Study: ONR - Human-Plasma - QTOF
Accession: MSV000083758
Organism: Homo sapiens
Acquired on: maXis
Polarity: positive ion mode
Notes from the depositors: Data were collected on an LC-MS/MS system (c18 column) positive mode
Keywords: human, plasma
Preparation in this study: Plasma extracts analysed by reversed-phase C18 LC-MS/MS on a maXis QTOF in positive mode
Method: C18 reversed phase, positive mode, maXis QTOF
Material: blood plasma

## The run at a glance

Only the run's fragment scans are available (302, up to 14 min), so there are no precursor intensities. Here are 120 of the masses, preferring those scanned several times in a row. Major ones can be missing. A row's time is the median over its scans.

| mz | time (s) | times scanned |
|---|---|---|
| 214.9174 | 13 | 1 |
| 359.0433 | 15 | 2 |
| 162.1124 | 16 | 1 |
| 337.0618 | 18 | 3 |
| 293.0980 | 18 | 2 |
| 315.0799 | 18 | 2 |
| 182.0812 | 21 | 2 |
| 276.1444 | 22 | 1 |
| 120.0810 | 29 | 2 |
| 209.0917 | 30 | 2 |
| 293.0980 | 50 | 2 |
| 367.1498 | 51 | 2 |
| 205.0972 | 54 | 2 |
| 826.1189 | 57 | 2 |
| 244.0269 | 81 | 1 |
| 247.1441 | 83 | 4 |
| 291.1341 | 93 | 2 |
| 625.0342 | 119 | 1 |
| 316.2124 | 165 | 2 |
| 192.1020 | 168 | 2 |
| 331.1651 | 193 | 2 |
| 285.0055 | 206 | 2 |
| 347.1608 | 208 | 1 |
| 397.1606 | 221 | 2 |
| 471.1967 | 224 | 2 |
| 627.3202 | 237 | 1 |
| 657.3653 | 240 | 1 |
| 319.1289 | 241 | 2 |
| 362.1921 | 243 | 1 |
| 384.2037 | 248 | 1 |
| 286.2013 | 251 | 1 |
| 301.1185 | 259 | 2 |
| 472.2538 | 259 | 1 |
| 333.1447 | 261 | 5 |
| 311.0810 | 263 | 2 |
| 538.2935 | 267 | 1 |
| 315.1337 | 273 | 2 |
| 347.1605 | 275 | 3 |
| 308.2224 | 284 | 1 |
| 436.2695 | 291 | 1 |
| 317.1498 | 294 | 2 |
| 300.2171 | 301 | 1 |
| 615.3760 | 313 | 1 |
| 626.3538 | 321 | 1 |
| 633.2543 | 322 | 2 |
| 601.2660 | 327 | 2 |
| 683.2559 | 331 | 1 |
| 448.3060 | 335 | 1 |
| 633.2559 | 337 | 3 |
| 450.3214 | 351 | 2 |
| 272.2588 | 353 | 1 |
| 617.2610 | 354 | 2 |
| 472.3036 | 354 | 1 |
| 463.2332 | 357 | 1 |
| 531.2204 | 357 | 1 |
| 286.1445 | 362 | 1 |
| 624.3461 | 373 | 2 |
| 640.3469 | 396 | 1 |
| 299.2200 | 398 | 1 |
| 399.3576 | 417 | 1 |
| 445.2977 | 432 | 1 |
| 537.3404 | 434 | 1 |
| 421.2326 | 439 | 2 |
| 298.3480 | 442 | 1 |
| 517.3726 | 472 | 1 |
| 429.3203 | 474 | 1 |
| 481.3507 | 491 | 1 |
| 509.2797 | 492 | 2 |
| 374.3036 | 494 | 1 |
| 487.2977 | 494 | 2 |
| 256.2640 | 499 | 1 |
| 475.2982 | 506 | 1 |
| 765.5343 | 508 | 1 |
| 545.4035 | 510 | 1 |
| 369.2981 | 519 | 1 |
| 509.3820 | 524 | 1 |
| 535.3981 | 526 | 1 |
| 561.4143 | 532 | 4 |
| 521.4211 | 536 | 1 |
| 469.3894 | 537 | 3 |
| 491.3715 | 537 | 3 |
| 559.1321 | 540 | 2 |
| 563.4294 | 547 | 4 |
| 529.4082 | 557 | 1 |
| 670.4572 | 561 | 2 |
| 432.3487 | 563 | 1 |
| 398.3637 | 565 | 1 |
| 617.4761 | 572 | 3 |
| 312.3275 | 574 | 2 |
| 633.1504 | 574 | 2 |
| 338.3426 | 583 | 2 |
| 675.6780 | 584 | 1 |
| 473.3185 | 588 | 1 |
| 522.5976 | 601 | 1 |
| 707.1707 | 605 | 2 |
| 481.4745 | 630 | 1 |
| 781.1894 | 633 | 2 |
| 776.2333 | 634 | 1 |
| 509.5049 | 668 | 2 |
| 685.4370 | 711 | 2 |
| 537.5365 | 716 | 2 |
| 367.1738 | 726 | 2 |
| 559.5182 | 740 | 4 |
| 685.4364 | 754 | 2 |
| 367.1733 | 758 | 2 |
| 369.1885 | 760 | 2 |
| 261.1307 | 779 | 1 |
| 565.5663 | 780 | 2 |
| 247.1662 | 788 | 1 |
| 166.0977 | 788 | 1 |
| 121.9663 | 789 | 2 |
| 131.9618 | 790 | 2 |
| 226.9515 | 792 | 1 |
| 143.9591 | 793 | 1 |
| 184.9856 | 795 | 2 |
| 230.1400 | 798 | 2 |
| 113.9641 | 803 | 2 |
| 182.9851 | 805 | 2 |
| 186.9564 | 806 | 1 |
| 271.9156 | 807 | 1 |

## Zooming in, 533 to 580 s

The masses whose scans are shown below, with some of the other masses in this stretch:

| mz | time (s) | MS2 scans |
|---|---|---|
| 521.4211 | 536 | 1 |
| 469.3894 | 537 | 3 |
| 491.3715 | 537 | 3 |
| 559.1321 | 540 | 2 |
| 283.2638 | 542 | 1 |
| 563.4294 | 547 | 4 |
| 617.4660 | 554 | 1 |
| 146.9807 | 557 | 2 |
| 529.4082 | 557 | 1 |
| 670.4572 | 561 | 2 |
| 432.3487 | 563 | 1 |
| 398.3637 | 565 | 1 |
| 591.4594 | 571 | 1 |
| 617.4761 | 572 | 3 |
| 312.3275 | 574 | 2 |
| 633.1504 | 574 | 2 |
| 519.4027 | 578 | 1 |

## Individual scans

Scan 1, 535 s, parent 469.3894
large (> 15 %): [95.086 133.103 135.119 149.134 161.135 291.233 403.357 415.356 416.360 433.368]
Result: Ion formula probably C28H53O5+. A better scan would help confirm this.

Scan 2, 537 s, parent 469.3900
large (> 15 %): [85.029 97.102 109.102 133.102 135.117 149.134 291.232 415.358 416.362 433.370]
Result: Ion formula probably C28H53O5+. A better scan would help confirm this. (p = 0.62).
Annotated peaks:
  415.358 C28H47O2+
  135.117 C10H15+
  133.102 C10H13+
  109.102 C8H13+
  97.102 C7H13+
  85.029 C4H5O2+

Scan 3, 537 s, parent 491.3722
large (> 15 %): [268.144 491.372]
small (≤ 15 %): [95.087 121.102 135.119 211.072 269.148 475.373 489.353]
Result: Ion formula probably C30H51O5+. A better scan would help confirm this.

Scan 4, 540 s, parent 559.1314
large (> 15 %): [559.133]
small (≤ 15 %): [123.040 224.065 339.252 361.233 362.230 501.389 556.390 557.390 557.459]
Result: Ion formula probably C25H27N4O7S2+.

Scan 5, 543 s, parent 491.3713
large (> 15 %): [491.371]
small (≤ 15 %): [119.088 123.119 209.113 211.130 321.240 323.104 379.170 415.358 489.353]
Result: Ion formula probably C30H51O5+. A better scan would help confirm this.

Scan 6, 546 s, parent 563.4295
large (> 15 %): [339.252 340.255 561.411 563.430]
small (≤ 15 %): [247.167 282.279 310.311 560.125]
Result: Likely formula C32H60O6 ([M+Na]+, ion C32H60NaO6+). A better scan would help confirm this. (p = 0.71).
Annotated peaks:
  563.430 C32H60NaO6+ precursor
  339.252 C18H36NaO4+
  247.167 C14H24NaO2+

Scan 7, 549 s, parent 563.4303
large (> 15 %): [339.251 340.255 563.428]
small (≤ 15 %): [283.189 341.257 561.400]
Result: Ion formula probably C32H60NaO6+. A better scan would help confirm this. (p = 0.58).
Annotated peaks:
  563.428 C32H60NaO6+ precursor
  339.251 C18H36NaO4+
  283.189 C14H28NaO4+

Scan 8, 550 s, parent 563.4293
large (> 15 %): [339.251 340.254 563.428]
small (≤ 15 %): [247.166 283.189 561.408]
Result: Ion formula probably C32H60NaO6+. (p = 0.59).
Annotated peaks:
  563.428 C32H60NaO6+ precursor
  339.251 C18H36NaO4+
  283.189 C14H28NaO4+
  247.166 C14H24NaO2+

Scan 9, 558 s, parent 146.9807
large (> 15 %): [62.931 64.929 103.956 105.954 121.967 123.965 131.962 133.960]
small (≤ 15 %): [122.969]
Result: Likely inorganic or metal-containing ion. (p = 0.80)

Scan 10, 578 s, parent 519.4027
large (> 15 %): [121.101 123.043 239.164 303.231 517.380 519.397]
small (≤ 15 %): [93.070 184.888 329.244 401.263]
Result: Ion formula probably C32H55O5+. A better scan would help confirm this. (p = 0.68).
Annotated peaks:
  239.164 C14H23O3+
  121.101 C9H13+
  93.070 C7H9+

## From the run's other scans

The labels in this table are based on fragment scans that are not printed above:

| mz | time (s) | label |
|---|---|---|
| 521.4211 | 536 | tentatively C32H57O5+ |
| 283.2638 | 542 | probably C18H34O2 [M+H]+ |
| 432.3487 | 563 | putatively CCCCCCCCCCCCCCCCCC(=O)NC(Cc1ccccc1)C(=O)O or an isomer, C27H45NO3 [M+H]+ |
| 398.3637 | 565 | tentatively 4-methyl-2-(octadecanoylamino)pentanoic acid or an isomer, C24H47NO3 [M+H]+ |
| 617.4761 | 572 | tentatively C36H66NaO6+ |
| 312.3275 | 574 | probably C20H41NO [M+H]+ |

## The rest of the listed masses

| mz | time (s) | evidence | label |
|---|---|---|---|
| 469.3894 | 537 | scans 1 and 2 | tentatively C28H53O5+ |
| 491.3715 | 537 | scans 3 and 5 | tentatively C30H51O5+ |
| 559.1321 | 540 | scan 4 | tentatively C25H27N4O7S2+ |
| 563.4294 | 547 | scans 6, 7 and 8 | probably C32H60O6 [M+Na]+ |
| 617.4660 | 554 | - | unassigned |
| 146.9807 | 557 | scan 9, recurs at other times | probably an inorganic or metal-containing ion (perhaps background, or a peak's tail) |
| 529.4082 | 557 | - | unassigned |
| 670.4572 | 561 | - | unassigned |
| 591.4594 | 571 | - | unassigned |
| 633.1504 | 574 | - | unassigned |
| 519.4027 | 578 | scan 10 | tentatively C32H55O5+ |